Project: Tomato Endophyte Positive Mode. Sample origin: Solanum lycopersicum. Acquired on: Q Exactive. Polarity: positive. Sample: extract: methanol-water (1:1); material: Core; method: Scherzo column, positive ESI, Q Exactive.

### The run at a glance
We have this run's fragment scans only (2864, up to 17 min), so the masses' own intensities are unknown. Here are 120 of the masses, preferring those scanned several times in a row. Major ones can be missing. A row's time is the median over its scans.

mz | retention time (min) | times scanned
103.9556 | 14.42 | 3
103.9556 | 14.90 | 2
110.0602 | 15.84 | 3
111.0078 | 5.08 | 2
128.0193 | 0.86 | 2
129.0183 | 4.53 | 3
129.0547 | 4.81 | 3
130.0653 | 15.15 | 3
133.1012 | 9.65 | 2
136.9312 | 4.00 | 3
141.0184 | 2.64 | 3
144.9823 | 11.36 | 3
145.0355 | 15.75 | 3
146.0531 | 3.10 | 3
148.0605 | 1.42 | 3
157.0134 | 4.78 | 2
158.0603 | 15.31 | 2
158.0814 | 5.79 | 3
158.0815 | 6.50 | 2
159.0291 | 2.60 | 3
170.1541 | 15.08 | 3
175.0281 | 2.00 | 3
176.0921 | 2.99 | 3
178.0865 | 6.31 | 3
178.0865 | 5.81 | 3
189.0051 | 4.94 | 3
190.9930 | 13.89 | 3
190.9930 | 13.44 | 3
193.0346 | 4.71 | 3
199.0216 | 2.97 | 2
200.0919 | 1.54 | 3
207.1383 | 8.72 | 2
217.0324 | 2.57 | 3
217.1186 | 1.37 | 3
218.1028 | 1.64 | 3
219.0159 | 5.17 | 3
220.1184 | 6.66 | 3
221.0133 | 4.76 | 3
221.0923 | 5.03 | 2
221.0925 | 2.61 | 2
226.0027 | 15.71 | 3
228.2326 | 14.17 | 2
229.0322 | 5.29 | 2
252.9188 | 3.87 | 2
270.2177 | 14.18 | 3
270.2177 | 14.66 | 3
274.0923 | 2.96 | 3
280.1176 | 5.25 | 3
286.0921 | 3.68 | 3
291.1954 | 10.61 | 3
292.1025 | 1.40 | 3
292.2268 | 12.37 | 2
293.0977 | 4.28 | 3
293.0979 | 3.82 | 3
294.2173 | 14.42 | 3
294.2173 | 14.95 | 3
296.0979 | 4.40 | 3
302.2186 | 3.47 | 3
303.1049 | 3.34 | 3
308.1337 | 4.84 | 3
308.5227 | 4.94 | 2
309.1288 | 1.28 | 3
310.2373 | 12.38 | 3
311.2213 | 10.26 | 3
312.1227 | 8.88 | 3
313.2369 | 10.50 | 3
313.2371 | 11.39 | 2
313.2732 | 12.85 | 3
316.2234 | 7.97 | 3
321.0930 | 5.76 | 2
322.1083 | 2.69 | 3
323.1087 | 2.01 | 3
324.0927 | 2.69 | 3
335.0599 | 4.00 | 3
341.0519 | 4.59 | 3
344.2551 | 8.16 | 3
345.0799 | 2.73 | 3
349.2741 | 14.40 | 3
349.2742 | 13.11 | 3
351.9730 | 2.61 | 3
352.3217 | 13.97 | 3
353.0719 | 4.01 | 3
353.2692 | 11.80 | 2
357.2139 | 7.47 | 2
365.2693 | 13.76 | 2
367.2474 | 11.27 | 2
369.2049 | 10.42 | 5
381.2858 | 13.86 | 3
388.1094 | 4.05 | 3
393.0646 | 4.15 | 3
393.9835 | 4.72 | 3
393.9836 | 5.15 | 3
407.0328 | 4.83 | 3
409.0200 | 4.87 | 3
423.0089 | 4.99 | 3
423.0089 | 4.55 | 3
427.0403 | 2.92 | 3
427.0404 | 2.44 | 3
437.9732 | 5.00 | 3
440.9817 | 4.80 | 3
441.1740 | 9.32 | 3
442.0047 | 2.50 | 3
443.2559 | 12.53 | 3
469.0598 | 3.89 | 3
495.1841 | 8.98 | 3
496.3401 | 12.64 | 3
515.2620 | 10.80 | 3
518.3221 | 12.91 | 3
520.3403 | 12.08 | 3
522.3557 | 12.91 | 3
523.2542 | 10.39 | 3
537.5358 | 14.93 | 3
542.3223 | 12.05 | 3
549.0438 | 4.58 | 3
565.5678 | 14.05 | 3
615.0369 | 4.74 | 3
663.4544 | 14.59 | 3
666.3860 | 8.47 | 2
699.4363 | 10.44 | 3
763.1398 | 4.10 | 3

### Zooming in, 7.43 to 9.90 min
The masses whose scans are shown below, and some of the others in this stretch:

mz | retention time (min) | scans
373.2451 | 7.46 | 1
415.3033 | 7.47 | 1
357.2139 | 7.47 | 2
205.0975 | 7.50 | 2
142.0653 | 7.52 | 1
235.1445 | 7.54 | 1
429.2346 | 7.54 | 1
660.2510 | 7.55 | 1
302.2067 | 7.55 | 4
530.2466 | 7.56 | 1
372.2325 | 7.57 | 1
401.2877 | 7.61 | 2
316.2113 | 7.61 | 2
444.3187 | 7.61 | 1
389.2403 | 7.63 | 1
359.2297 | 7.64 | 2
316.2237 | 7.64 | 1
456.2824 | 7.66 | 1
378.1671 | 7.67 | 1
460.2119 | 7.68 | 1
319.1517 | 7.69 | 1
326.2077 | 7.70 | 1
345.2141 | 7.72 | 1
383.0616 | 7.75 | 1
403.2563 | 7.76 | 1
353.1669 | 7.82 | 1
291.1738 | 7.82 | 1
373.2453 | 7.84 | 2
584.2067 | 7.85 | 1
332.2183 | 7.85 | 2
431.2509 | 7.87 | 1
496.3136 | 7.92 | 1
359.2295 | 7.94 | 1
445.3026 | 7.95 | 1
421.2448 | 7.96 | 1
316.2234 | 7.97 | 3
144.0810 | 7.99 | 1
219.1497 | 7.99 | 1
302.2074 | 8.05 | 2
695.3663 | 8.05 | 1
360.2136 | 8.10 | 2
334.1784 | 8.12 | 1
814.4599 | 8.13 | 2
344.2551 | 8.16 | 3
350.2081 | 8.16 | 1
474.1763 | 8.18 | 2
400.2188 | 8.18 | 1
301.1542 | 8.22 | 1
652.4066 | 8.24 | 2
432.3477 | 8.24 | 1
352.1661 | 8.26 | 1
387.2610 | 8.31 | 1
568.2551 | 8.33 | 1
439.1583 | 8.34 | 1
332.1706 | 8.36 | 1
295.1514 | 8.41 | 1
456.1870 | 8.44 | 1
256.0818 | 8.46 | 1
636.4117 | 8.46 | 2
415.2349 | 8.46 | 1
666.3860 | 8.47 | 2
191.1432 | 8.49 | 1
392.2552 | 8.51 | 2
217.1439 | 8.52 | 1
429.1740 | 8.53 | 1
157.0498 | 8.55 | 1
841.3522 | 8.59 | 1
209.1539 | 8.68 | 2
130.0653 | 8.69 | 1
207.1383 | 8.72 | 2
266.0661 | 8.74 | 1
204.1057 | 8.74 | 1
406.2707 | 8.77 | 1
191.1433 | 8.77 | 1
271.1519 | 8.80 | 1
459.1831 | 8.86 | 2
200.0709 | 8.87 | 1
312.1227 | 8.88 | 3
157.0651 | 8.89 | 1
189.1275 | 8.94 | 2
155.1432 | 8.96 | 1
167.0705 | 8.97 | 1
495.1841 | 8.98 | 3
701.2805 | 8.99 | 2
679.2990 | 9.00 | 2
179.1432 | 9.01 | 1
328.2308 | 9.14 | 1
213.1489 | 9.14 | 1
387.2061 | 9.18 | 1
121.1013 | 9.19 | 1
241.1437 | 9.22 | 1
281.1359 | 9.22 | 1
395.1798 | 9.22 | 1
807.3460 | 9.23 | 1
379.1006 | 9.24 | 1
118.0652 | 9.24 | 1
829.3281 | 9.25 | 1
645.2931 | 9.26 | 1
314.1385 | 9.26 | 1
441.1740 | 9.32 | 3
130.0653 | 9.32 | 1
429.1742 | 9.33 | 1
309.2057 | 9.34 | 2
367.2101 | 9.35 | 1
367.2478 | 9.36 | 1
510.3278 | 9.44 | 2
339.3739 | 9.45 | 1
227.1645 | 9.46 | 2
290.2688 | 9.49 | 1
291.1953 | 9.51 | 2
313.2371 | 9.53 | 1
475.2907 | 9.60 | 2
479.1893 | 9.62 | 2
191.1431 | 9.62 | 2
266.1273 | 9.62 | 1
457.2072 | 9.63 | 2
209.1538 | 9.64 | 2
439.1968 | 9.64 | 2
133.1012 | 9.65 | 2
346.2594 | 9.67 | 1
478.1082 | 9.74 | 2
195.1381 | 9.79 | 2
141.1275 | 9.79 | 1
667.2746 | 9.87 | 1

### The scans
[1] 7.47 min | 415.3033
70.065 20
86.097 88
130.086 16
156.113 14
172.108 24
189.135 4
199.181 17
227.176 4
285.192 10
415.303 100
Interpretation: Ion C19H39N6O4+, likely [M+H]+ of C19H38N6O4; structure open.
Annotated peaks:
- 415.303 = C19H39N6O4+ precursor
- 285.192 = C13H25N4O3+
- 227.176 = C12H23N2O2+
- 199.181 = C11H23N2O+
- 189.135 = C7H17N4O2+
- 172.108 = C7H14N3O2+
- 156.113 = C7H14N3O+
- 130.086 = C6H12NO2+
- 86.097 = C5H12N+
- 70.065 = C4H8N+

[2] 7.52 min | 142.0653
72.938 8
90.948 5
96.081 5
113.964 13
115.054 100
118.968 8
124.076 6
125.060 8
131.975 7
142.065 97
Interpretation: The ion is C10H8N+.
Annotated peaks:
- 142.065 = C10H8N+ precursor
- 115.054 = C9H7+

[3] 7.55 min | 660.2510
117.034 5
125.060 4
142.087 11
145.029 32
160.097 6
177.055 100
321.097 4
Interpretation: Ion formula probably C29H42NO16+.
Annotated peaks:
- 321.097 = C16H17O7+
- 177.055 = C10H9O3+
- 160.097 = C7H14NO3+
- 145.029 = C9H5O2+
- 142.087 = C7H12NO2+
- 125.060 = C7H9O2+
- 117.034 = C8H5O+

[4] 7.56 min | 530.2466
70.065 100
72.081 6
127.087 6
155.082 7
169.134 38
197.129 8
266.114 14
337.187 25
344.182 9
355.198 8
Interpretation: Ion C22H36N5O10+, likely [M+H]+ of C22H35N5O10; structure open.
Annotated peaks:
- 344.182 = C15H26N3O6+
- 266.114 = C12H16N3O4+
- 197.129 = C10H17N2O2+
- 169.134 = C9H17N2O+
- 155.082 = C7H11N2O2+
- 127.087 = C6H11N2O+
- 72.081 = C4H10N+
- 70.065 = C4H8N+
Candidates for C22H35N5O10 [M+H]+, with the chance of each:
- CC(C)C(NC(=O)C1CCCN1C(=O)CNC(=O)C(N)CCC(=O)O)C(=O)NC(CCC(=O)O)C(=O)O (in silico), p=14%
- something else, p=86%

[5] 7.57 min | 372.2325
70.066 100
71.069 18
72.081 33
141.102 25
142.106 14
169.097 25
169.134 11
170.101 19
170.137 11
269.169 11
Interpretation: The ion is C17H31N4O5+. What was isolated is the M+1 isotope of that ion.

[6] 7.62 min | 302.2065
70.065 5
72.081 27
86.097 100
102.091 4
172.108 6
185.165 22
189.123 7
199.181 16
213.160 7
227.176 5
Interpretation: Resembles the [M+H]+ spectrum of H-Leu-Ile-OH (CCC(C)C(NC(=O)C(N)CC(C)C)C(=O)O, m/z 245.1860); the precursor differs by +C2H3NO. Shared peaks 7, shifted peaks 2. So [M+H]+ of C14H27N3O4. The formula is firmer than the structure.
Annotated peaks:
- 199.181 = C11H23N2O+
- 189.123 = C8H17N2O3+
- 185.165 = C10H21N2O+
- 86.097 = C5H12N+
- 72.081 = C4H10N+
- 70.065 = C4H8N+

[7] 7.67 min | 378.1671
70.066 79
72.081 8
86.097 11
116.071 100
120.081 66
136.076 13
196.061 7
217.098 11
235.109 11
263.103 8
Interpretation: Tentatively Phe-Asp-Pro, NC(Cc1ccccc1)C(=O)NC(CC(=O)O)C(=O)N1CCCC1C(=O)O or a related isomer (C18H23N3O6, [M+H]+).
Annotated peaks:
- 263.103 = C13H15N2O4+
- 235.109 = C12H15N2O3+
- 217.098 = C12H13N2O2+
- 196.061 = C9H10NO4+
- 136.076 = C8H10NO+
- 120.081 = C8H10N+
- 116.071 = C5H10NO2+
- 86.097 = C5H12N+
- 72.081 = C4H10N+
- 70.066 = C4H8N+

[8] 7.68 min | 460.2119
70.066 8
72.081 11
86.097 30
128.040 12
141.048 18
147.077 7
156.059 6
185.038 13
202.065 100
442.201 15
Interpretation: Neutral losses: H2O to 442.201. Candidate ion formulas, none certain: C20H34N3O7S+, score 0.73. If right, neutral C20H33N3O7S, [M+H]+. Assuming C20H34N3O7S+: fragment formulas: 442.201 C20H32N3O6S+, 156.059 C6H10N3S+, 147.077 C5H11N2O3+, 141.048 C6H9N2S+, 86.097 C5H12N+, 72.081 C4H10N+, 70.066 C4H8N+. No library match.

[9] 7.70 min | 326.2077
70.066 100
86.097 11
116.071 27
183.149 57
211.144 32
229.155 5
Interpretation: Tentatively Pro-Ile-Pro, CCC(C)C(NC(=O)C1CCCN1)C(=O)N1CCCC1C(=O)O or a related isomer (C16H27N3O4, [M+H]+).
Annotated peaks:
- 229.155 = C11H21N2O3+
- 211.144 = C11H19N2O2+
- 183.149 = C10H19N2O+
- 116.071 = C5H10NO2+
- 86.097 = C5H12N+
- 70.066 = C4H8N+
Candidates for C16H27N3O4 [M+H]+, with the chance of each:
- Pro-Ile-Pro, CCC(C)C(NC(=O)C1CCCN1)C(=O)N1CCCC1C(=O)O, p=39%
- Pro-Leu-Pro, CC(C)CC(NC(=O)C1CCCN1)C(=O)N1CCCC1C(=O)O, p=7%
- Ile-Pro-Pro, CCC(C)C(N)C(=O)N1CCCC1C(=O)N1CCCC1C(=O)O, p=4%
- something else, p=50%

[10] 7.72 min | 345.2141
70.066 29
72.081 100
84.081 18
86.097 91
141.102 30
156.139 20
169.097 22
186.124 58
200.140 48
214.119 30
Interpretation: Ion C15H29N4O5+, likely [M+H]+ of C15H28N4O5; structure open.
Annotated peaks:
- 214.119 = C9H16N3O3+
- 200.140 = C9H18N3O2+
- 186.124 = C8H16N3O2+
- 169.097 = C8H13N2O2+
- 156.139 = C9H18NO+
- 141.102 = C7H13N2O+
- 86.097 = C5H12N+
- 84.081 = C5H10N+
- 72.081 = C4H10N+
- 70.066 = C4H8N+
Candidates for C15H28N4O5 [M+H]+, with the chance of each:
- Asn-Val-Ile, CCC(C)C(NC(=O)C(NC(=O)C(N)CC(N)=O)C(C)C)C(=O)O, p=11%
- Asn-Val-Leu, CC(C)CC(NC(=O)C(NC(=O)C(N)CC(N)=O)C(C)C)C(=O)O, p=5%
- something else, p=84%

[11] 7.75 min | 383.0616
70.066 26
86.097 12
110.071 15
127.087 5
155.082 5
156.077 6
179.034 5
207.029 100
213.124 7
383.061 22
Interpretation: Neutral losses: C6H8O6 to 207.029. Low-mass fragments fit 156.077 C6H10N3O2+, 110.071 C5H8N3+, 86.097 C5H12N+, 70.066 C4H8N+. Possible markers: 70.066 (proline immonium). No confident formula. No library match.

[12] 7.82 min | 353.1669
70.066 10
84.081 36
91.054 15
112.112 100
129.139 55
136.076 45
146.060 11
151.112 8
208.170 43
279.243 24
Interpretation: Low-mass fragments fit 151.112 C10H15O+, 136.076 C8H10NO+, 129.139 C7H17N2+, 112.112 C7H14N+, 91.054 C7H7+, 84.081 C5H10N+, 70.066 C4H8N+. Possible markers: 136.076 (tyrosine immonium), 91.054 (benzyl or tropylium), 84.081 (lysine or pipecolate immonium). Candidate ion formulas, none certain: C12H25N4O8+, score 0.12. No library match.

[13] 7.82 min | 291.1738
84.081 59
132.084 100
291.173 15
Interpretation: Ion C13H27N2O3S+, likely [M+H]+ of C13H26N2O3S; structure open. Likely class: Carboxylic acids and derivatives.
Annotated peaks:
- 291.173 = C13H27N2O3S+ precursor
- 132.084 = C6H14NS+
- 84.081 = C5H10N+

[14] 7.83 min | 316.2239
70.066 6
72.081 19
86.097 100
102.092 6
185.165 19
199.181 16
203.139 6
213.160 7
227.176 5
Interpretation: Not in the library, but it fragments like H-Leu-Ile-OH (CCC(C)C(NC(=O)C(N)CC(C)C)C(=O)O) offset by +71.0371 = +C3H5NO. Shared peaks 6, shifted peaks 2. That gives C15H29N3O4 ([M+H]+). Treat the relationship as a lead only.
Annotated peaks:
- 203.139 = C9H19N2O3+
- 199.181 = C11H23N2O+
- 185.165 = C10H21N2O+
- 86.097 = C5H12N+
- 72.081 = C4H10N+
- 70.066 = C4H8N+

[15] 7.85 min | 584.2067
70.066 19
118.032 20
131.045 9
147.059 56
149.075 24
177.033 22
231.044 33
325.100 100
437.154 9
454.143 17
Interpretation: Ion C21H38N5O10S2+, likely [M+H]+ of C21H37N5O10S2; structure open.
Annotated peaks:
- 454.143 = C15H28N5O7S2+
- 149.075 = C5H13N2OS+
- 147.059 = C5H11N2OS+
- 131.045 = C4H7N2O3+
- 118.032 = C4H8NOS+
- 70.066 = C4H8N+
Candidates for C21H37N5O10S2 [M+H]+, with the chance of each:
- CC(C)(CO)C(O)C(=O)NCCC(=O)NCCSSCC(NC(=O)CCC(N)C(=O)O)C(=O)NCC(=O)O (in silico), p=23%
- something else, p=77%

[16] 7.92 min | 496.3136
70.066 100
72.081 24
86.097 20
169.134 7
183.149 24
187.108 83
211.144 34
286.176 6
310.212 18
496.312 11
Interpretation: Ion C24H42N5O6+, likely [M+H]+ of C24H41N5O6; structure open.
Annotated peaks:
- 496.312 = C24H42N5O6+ precursor
- 310.212 = C16H28N3O3+
- 286.176 = C13H24N3O4+
- 211.144 = C11H19N2O2+
- 187.108 = C8H15N2O3+
- 183.149 = C10H19N2O+
- 169.134 = C9H17N2O+
- 86.097 = C5H12N+
- 72.081 = C4H10N+
- 70.066 = C4H8N+
Candidates for C24H41N5O6 [M+H]+, with the chance of each:
- CCC(C)C(N)C(=O)N1CCCC1C(=O)NC(C(=O)N1CCCC1C(=O)NC(C)C(=O)O)C(C)C (in silico), p=12%
- CC(C)CC(N)C(=O)N1CCCC1C(=O)NC(C(=O)N1CCCC1C(=O)NC(C)C(=O)O)C(C)C (in silico), p=8%
- something else, p=80%

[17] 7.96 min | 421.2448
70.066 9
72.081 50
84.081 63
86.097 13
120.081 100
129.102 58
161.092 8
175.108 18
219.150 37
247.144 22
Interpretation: Ion C21H33N4O5+, likely [M+H]+ of C21H32N4O5; structure open. Likely class: Polypeptides.
Annotated peaks:
- 247.144 = C14H19N2O2+
- 219.150 = C13H19N2O+
- 175.108 = C7H15N2O3+
- 161.092 = C6H13N2O3+
- 129.102 = C6H13N2O+
- 120.081 = C8H10N+
- 86.097 = C5H12N+
- 84.081 = C5H10N+
- 72.081 = C4H10N+
- 70.066 = C4H8N+

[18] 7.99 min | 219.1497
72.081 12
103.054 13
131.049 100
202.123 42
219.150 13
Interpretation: The ion is C13H19N2O+.
Annotated peaks:
- 219.150 = C13H19N2O+ precursor
- 202.123 = C13H16NO+
- 131.049 = C9H7O+
- 103.054 = C8H7+
- 72.081 = C4H10N+

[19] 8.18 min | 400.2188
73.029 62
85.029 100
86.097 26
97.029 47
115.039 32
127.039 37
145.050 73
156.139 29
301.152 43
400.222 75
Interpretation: Low-mass fragments fit 156.139 C9H18NO+, 127.039 C6H7O3+, 115.039 C5H7O3+, 97.029 C5H5O2+, 86.097 C5H12N+, 85.029 C4H5O2+, 73.029 C3H5O2+. Possible markers: 86.097 (leucine or isoleucine immonium). No confident formula. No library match.

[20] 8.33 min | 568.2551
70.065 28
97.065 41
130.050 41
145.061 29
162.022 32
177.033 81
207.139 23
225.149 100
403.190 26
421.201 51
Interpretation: Low-mass fragments fit 145.061 C5H9N2O3+, 130.050 C5H8NO3+, 97.065 C6H9O+, 70.065 C4H8N+. Possible markers: 70.065 (proline immonium). Candidate ion formulas, none certain: C32H34N5O5+, score 0.11. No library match.

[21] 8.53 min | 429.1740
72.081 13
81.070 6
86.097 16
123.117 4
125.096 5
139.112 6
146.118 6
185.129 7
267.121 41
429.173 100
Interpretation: Neutral losses: C6H10O5 to 267.121. Low-mass fragments fit 146.118 C7H16NO2+, 139.112 C9H15O+, 125.096 C8H13O+, 123.117 C9H15+, 86.097 C5H12N+, 81.070 C6H9+, 72.081 C4H10N+. Possible markers: 86.097 (leucine or isoleucine immonium). No confident formula. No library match.

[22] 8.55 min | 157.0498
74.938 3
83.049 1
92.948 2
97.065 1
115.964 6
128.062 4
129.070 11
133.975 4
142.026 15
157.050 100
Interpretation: Ion formula probably C7H9O4+.

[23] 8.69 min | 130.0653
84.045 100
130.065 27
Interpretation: Ion formula probably C9H8N+. Some main peaks are unassigned, so the spectrum may be mixed.

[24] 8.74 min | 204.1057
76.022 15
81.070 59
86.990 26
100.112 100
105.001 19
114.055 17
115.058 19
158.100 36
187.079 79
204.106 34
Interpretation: Ion C9H18NO2S+, likely [M+H]+ of C9H17NO2S; structure open.
Annotated peaks:
- 204.106 = C9H18NO2S+ precursor
- 187.079 = C9H15O2S+
- 158.100 = C8H16NS+
- 115.058 = C6H11S+
- 114.055 = C5H8NO2+
- 105.001 = C3H5O2S+
- 100.112 = C6H14N+
- 86.990 = C3H3OS+
- 81.070 = C6H9+
- 76.022 = C2H6NS+
Candidates for C9H17NO2S [M+H]+, with the chance of each:
- 2-pentyl-1,3-thiazolidine-4-carboxylic acid, CCCCCC1NC(C(=O)O)CS1, p=27%
- 2-pentan-2-yl-1,3-thiazolidine-4-carboxylic acid, CCCC(C)C1NC(C(=O)O)CS1, p=12%
- CC(C)CCC1NC(C(=O)O)CS1 (in silico), p=4%
- CCC(C)CC1NC(C(=O)O)CS1 (in silico), p=3%
- something else, p=54%

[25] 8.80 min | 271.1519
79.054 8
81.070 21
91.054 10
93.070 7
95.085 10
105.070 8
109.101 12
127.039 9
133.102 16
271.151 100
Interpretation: Low-mass fragments fit 133.102 C10H13+, 109.101 C8H13+, 105.070 C8H9+, 95.085 C7H11+, 93.070 C7H9+, 91.054 C7H7+, 81.070 C6H9+, 79.054 C6H7+. Possible markers: 91.054 (benzyl or tropylium). No confident formula. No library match.

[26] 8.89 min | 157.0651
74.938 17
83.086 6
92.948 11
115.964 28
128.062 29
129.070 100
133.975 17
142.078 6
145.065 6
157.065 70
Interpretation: The ion is C11H9O+.
Annotated peaks:
- 157.065 = C11H9O+ precursor
- 129.070 = C10H9+
- 128.062 = C10H8+•
Candidates for C11H8O [M+H]+, with the chance of each:
- 1-Naphthaldehyde, O=Cc1cccc2ccccc12, p=18%
- 2-Naphthaldehyde, O=Cc1ccc2ccccc2c1, p=15%
- something else, p=67%

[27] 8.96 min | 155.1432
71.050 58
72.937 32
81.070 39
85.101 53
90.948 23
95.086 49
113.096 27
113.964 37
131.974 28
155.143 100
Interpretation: Ion C10H19O+, likely [M+H]+ of C10H18O; structure open.
Annotated peaks:
- 155.143 = C10H19O+ precursor
- 113.096 = C7H13O+
- 95.086 = C7H11+
- 85.101 = C6H13+
- 81.070 = C6H9+
- 71.050 = C4H7O+

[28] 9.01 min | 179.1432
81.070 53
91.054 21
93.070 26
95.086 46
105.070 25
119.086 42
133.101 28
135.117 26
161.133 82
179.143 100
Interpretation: Level 3: related to the [M+H-2H2O]+ ion of 10-Hydroxydecanoic acid, O=C(O)CCCCCCCCCO, with +C2H2 (+26.0157 Da). 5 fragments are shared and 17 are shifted. That gives C12H19O+. Reads as C2H2 more (two carbons and a double bond). The link is tentative.
Annotated peaks:
- 179.143 = C12H19O+ precursor
- 161.133 = C12H17+
- 135.117 = C10H15+
- 133.101 = C10H13+
- 119.086 = C9H11+
- 105.070 = C8H9+
- 95.086 = C7H11+
- 93.070 = C7H9+
- 91.054 = C7H7+
- 81.070 = C6H9+

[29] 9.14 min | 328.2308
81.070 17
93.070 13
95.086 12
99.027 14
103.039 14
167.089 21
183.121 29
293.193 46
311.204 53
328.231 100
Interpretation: Ion formula probably C18H34NO2S+.
Annotated peaks:
- 328.231 = C18H34NO2S+ precursor
- 311.204 = C18H31O2S+
- 293.193 = C18H29OS+
- 183.121 = C11H19S+
- 167.089 = C10H15S+
- 99.027 = C5H7S+
- 95.086 = C7H11+
- 93.070 = C7H9+
- 81.070 = C6H9+

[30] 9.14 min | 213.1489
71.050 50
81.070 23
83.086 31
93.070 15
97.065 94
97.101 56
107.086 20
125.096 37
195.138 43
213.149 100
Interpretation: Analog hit: 12-Hydroxy lauric acid | O=C(O)CCCCCCCCCCCO | [M+H-2H2O]+ | delta +31.9898 | +O2. (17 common, 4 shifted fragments) That gives C12H21O3+. Treat the relationship as a lead only.
Annotated peaks:
- 213.149 = C12H21O3+ precursor
- 195.138 = C12H19O2+
- 125.096 = C8H13O+
- 107.086 = C8H11+
- 97.101 = C7H13+
- 97.065 = C6H9O+
- 93.070 = C7H9+
- 83.086 = C6H11+
- 81.070 = C6H9+
- 71.050 = C4H7O+

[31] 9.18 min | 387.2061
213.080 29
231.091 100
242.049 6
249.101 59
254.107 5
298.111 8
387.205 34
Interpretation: Candidate ion formulas, none certain: C16H37O6P2+, score 0.31; C17H31N4O4S+, score 0.13. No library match.

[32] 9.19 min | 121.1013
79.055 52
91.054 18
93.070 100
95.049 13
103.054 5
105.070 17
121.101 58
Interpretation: The ion is C9H13+.
Annotated peaks:
- 121.101 = C9H13+ precursor
- 105.070 = C8H9+
- 93.070 = C7H9+
- 91.054 = C7H7+
- 79.055 = C6H7+

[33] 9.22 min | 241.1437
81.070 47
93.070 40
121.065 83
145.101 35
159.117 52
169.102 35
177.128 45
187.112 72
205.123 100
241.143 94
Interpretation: Ion C13H21O4+, likely [M+H]+ of C13H20O4; structure open.
Annotated peaks:
- 241.143 = C13H21O4+ precursor
- 205.123 = C13H17O2+
- 187.112 = C13H15O+
- 177.128 = C12H17O+
- 169.102 = C13H13+
- 159.117 = C12H15+
- 145.101 = C11H13+
- 121.065 = C8H9O+
- 93.070 = C7H9+
- 81.070 = C6H9+

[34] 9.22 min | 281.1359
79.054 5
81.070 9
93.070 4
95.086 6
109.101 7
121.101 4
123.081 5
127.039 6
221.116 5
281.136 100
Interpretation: The ion is C13H22NaO5+. This ion alone may not settle the call.
Annotated peaks:
- 281.136 = C13H22NaO5+ precursor
- 221.116 = C13H17O3+
- 127.039 = C6H7O3+
- 123.081 = C8H11O+
- 121.101 = C9H13+
- 109.101 = C8H13+
- 95.086 = C7H11+
- 93.070 = C7H9+
- 81.070 = C6H9+
- 79.054 = C6H7+

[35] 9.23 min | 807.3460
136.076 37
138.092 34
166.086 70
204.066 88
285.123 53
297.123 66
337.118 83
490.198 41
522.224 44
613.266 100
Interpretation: Ion C41H51N4O13+, likely [M+H]+ of C41H50N4O13; structure open.
Annotated peaks:
- 522.224 = C28H32N3O7+
- 490.198 = C27H28N3O6+
- 337.118 = C19H17N2O4+
- 297.123 = C17H17N2O3+
- 285.123 = C16H17N2O3+
- 204.066 = C11H10NO3+
- 166.086 = C9H12NO2+
- 138.092 = C8H12NO+
- 136.076 = C8H10NO+
Candidates for C41H50N4O13 [M+H]+, with the chance of each:
- C=CC1=C(C)C(Cc2[nH]c(C3c4[nH]c(Cc5[nH]c(C=O)c(C)c5CCOC5OC(CO)C(O)C(O)C5O)c(C)c4C(=O)C3C(=O)OC)c(CCC(=O)O)c2C)NC1=O, p=47%
- something else, p=53%

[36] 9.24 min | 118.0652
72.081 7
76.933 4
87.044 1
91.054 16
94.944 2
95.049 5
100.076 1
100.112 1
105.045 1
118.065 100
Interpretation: The ion is C8H8N+.
Annotated peaks:
- 118.065 = C8H8N+ precursor
- 91.054 = C7H7+

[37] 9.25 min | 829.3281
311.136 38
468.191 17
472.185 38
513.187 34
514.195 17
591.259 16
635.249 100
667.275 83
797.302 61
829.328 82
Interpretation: Appears at about the same time as scan 35, and the two masses fit one molecule, C41H50N4O13, as [M+H]+ there and [M+Na]+ here. Tentatively C=CC1=C(C)C(Cc2[nH]c(C3c4[nH]c(Cc5[nH]c(C=O)c(C)c5CCOC5OC(CO)C(O)C(O)C5O)c(C)c4C(=O)C3C(=O)OC)c(CCC(=O)O)c2C)NC1=O or a related isomer (C41H50N4O13, [M+Na]+).
Annotated peaks:
- 829.328 = C41H50N4NaO13+ precursor
- 797.302 = C40H46N4NaO12+
- 667.275 = C35H40N4NaO8+
- 472.185 = C25H27N3NaO5+
Candidates for C41H50N4O13 [M+Na]+, with the chance of each:
- C=CC1=C(C)C(Cc2[nH]c(C3c4[nH]c(Cc5[nH]c(C=O)c(C)c5CCOC5OC(CO)C(O)C(O)C5O)c(C)c4C(=O)C3C(=O)OC)c(CCC(=O)O)c2C)NC1=O, p=41%
- C=CC1=C(C)C(Cc2[nH]c(C3c4[nH]c(Cc5[nH]c(C=O)c(C)c5CCO)c(C)c4C(=O)C3C(=O)OC)c(CCC(=O)OC3OC(CO)C(O)C(O)C3O)c2C)NC1=O (in silico), p=3%
- something else, p=56%

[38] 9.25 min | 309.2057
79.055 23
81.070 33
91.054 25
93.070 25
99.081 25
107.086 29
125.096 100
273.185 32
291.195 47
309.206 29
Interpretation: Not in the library, but it fragments like 8-[3-oxo-2-[(E)-pent-2-enyl]cyclopenten-1-yl]octanoic acid (CCC=CCC1=C(CCCCCCCC(=O)O)CCC1=O) offset by +15.9949 = +O. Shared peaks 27, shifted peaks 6. That gives C18H28O4 ([M+H]+). Treat the relationship as a lead only.
Annotated peaks:
- 309.206 = C18H29O4+ precursor
- 291.195 = C18H27O3+
- 273.185 = C18H25O2+
- 125.096 = C8H13O+
- 107.086 = C8H11+
- 93.070 = C7H9+
- 91.054 = C7H7+
- 81.070 = C6H9+
- 79.055 = C6H7+

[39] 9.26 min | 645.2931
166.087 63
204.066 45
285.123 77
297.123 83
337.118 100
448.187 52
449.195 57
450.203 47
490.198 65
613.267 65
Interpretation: Ion C35H41N4O8+, likely [M+H]+ of C35H40N4O8; structure open.
Annotated peaks:
- 613.267 = C34H37N4O7+
- 490.198 = C27H28N3O6+
- 450.203 = C25H28N3O5+
- 448.187 = C25H26N3O5+
- 337.118 = C19H17N2O4+
- 297.123 = C17H17N2O3+
- 285.123 = C16H17N2O3+
- 204.066 = C11H10NO3+
- 166.087 = C9H12NO2+

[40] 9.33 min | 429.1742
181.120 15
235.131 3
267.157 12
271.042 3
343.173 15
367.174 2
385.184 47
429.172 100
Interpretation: Ion C18H30NaO10+, likely [M+Na]+ of C18H30O10; structure open.
Annotated peaks:
- 429.172 = C18H30NaO10+ precursor
- 385.184 = C17H30NaO8+
- 367.174 = C17H28NaO7+
- 343.173 = C15H28NaO7+
- 271.042 = C9H12NaO8+
- 267.157 = C13H24NaO4+
- 235.131 = C12H20NaO3+
- 181.120 = C9H18NaO2+

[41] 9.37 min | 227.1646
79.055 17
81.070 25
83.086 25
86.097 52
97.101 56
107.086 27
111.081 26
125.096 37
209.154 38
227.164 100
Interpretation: Neutral losses: H2O to 209.154. Low-mass fragments fit 125.096 C8H13O+, 111.081 C7H11O+, 107.086 C8H11+, 97.101 C7H13+, 83.086 C6H11+, 81.070 C6H9+, 79.055 C6H7+. No confident formula. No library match.

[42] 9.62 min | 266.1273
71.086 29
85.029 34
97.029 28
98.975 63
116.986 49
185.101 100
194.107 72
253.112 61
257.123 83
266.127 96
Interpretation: Low-mass fragments fit 85.029 C4H5O2+, 71.086 C5H11+. No confident formula. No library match.

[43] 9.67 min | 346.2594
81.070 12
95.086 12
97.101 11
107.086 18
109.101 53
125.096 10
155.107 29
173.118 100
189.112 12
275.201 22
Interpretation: Ion C18H36NO5+, likely [M+NH4]+ of C18H32O5; structure open.
Annotated peaks:
- 275.201 = C18H27O2+
- 189.112 = C9H17O4+
- 173.118 = C9H17O3+
- 155.107 = C9H15O2+
- 125.096 = C8H13O+
- 109.101 = C8H13+
- 107.086 = C8H11+
- 97.101 = C7H13+
- 95.086 = C7H11+
- 81.070 = C6H9+

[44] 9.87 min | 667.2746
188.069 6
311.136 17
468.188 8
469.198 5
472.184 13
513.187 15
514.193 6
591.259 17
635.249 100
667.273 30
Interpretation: Ion C35H40N4NaO8+, likely [M+Na]+ of C35H40N4O8; structure open.
Annotated peaks:
- 667.273 = C35H40N4NaO8+ precursor
- 635.249 = C34H36N4NaO7+
- 513.187 = C27H28N3NaO6+•
- 472.184 = C25H27N3NaO5+
- 468.188 = C26H27N3NaO4+
- 188.069 = C9H11NNaO2+
Candidates for C35H40N4O8 [M+Na]+, with the chance of each:
- C=CC1=C(C)C(Cc2[nH]c(C3c4[nH]c(Cc5[nH]c(C=O)c(C)c5CCO)c(C)c4C(=O)C3C(=O)OC)c(CCC(=O)O)c2C)NC1=O, p=25%
- something else, p=75%

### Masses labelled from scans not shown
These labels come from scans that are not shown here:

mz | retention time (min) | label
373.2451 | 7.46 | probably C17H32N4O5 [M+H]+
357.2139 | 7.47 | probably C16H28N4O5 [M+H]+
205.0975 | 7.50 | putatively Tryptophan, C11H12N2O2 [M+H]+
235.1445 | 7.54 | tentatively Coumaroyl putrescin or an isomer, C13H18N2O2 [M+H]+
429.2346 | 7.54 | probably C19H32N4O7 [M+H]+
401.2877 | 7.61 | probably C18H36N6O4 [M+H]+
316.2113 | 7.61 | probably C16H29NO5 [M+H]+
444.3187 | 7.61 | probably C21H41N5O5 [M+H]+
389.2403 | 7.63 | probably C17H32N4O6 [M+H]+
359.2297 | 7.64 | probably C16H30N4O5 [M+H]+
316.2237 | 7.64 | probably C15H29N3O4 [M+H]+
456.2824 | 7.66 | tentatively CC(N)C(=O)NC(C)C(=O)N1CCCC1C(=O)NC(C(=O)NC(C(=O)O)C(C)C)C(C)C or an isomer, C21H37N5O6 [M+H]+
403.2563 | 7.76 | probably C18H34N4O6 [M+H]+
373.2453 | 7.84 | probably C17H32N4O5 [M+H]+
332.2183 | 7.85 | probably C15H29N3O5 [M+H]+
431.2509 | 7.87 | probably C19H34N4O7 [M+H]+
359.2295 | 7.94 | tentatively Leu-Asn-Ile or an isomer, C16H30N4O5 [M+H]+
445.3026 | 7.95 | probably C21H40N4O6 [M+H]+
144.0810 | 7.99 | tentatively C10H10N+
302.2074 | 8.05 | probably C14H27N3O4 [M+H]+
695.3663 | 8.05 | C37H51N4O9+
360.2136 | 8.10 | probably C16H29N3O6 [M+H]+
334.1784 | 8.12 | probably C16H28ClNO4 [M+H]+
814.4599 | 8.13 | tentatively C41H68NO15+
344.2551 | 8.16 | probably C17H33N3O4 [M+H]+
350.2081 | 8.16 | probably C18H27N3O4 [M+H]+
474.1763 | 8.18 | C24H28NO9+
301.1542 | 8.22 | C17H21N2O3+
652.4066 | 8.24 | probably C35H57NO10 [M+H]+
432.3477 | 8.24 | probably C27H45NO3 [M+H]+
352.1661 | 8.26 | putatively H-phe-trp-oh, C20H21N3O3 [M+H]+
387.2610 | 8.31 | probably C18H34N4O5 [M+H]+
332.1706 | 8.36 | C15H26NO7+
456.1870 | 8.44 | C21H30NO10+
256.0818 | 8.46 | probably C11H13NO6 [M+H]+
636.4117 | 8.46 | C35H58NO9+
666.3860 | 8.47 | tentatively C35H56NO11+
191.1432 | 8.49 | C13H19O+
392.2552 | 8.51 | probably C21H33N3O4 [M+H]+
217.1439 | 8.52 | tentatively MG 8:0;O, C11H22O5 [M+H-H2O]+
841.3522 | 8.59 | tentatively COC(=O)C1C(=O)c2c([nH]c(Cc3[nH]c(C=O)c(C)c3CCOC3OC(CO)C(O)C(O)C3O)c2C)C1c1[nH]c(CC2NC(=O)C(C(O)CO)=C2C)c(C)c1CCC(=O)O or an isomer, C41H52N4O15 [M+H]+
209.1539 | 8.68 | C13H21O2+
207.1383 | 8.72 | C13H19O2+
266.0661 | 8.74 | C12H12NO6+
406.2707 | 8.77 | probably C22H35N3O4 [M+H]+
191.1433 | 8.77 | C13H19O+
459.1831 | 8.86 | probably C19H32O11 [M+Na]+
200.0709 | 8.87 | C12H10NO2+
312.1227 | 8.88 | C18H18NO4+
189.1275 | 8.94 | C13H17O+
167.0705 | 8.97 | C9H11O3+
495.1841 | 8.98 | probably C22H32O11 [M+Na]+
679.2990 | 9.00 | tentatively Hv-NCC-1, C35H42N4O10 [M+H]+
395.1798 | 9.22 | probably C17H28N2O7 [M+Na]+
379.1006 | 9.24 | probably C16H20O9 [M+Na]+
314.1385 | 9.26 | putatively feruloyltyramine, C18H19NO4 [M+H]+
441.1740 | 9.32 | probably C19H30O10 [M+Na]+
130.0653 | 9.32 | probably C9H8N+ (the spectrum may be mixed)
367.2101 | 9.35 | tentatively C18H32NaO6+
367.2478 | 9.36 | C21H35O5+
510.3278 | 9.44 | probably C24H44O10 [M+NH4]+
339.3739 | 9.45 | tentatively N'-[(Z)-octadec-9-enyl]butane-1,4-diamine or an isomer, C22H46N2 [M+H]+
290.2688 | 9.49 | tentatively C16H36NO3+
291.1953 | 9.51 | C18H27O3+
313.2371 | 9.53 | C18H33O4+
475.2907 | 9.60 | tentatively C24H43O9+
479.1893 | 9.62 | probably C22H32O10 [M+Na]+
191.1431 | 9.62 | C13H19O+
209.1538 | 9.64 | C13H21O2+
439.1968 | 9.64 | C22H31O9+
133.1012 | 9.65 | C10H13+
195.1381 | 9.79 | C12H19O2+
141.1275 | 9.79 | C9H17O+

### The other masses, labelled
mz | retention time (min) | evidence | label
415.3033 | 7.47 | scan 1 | probably C19H38N6O4 [M+H]+
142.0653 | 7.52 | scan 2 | C10H8N+
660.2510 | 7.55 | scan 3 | tentatively C29H42NO16+
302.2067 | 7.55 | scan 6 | probably C14H27N3O4 [M+H]+
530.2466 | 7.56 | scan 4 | probably C22H35N5O10 [M+H]+
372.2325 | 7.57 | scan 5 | perhaps an isotope peak of C17H31N4O5+
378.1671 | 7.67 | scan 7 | tentatively Phe-Asp-Pro or an isomer, C18H23N3O6 [M+H]+
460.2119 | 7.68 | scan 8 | not assigned
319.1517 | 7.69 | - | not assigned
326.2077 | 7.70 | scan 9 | tentatively Pro-Ile-Pro or an isomer, C16H27N3O4 [M+H]+
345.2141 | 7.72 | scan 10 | probably C15H28N4O5 [M+H]+
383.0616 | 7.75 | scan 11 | not assigned
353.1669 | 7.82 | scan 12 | not assigned
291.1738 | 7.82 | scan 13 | probably C13H26N2O3S [M+H]+
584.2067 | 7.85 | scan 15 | probably C21H37N5O10S2 [M+H]+
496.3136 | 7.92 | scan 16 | probably C24H41N5O6 [M+H]+
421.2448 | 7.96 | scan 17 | probably C21H32N4O5 [M+H]+
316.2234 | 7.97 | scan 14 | probably C15H29N3O4 [M+H]+
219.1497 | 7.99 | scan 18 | C13H19N2O+
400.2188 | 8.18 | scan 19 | not assigned
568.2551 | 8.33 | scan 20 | not assigned
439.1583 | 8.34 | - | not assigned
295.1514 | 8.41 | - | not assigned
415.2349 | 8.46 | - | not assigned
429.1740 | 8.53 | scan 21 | not assigned
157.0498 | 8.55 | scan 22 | tentatively C7H9O4+
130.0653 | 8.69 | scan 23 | tentatively C9H8N+ (the spectrum may be mixed)
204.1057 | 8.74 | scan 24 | probably C9H17NO2S [M+H]+
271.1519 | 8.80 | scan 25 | not assigned
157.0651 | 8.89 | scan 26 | C11H9O+
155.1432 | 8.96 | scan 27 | probably C10H18O [M+H]+
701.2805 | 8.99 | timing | probably [M+Na]+ of the molecule that gives 679.2990 (tentatively Hv-NCC-1)
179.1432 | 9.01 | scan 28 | C12H19O+
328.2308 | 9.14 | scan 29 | tentatively C18H34NO2S+
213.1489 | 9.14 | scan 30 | C12H21O3+
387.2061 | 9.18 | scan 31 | not assigned
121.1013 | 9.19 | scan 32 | C9H13+
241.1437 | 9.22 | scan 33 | probably C13H20O4 [M+H]+
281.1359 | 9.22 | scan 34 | probably C13H22NaO5+
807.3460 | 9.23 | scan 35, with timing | probably [M+H]+ of the molecule that gives 829.3281 (C41H50N4O13)
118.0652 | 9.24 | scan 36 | C8H8N+
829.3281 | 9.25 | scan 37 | tentatively C=CC1=C(C)C(Cc2[nH]c(C3c4[nH]c(Cc5[nH]c(C=O)c(C)c5CCOC5OC(CO)C(O)C(O)C5O)c(C)c4C(=O)C3C(=O)OC)c(CCC(=O)O)c2C)NC1=O or an isomer, C41H50N4O13 [M+Na]+
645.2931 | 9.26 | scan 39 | probably C35H40N4O8 [M+H]+
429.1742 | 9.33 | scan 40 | probably C18H30O10 [M+Na]+
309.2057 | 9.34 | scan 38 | probably C18H28O4 [M+H]+
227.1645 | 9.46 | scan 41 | not assigned
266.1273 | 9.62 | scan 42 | not assigned
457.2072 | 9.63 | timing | probably [M+H]+ of the molecule that gives 479.1893 (C22H32O10)
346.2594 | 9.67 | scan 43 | probably C18H32O5 [M+NH4]+
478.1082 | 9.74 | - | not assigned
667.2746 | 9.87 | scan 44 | probably C35H40N4O8 [M+Na]+

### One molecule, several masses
- At 9.00 min, 2 masses probably come from one molecule, tentatively Hv-NCC-1 (C35H42N4O10): 679.2990 [M+H]+ and 701.2805 [M+Na]+.
- At 9.25 min, 2 masses probably come from one molecule, tentatively C=CC1=C(C)C(Cc2[nH]c(C3c4[nH]c(Cc5[nH]c(C=O)c(C)c5CCOC5OC(CO)C(O)C(O)C5O)c(C)c4C(=O)C3C(=O)OC)c(CCC(=O)O)c2C)NC1=O or an isomer (C41H50N4O13): 829.3281 [M+Na]+ and 807.3460 [M+H]+.
- At 9.62 min, 2 masses probably come from one molecule, C22H32O10: 479.1893 [M+Na]+ and 457.2072 [M+H]+.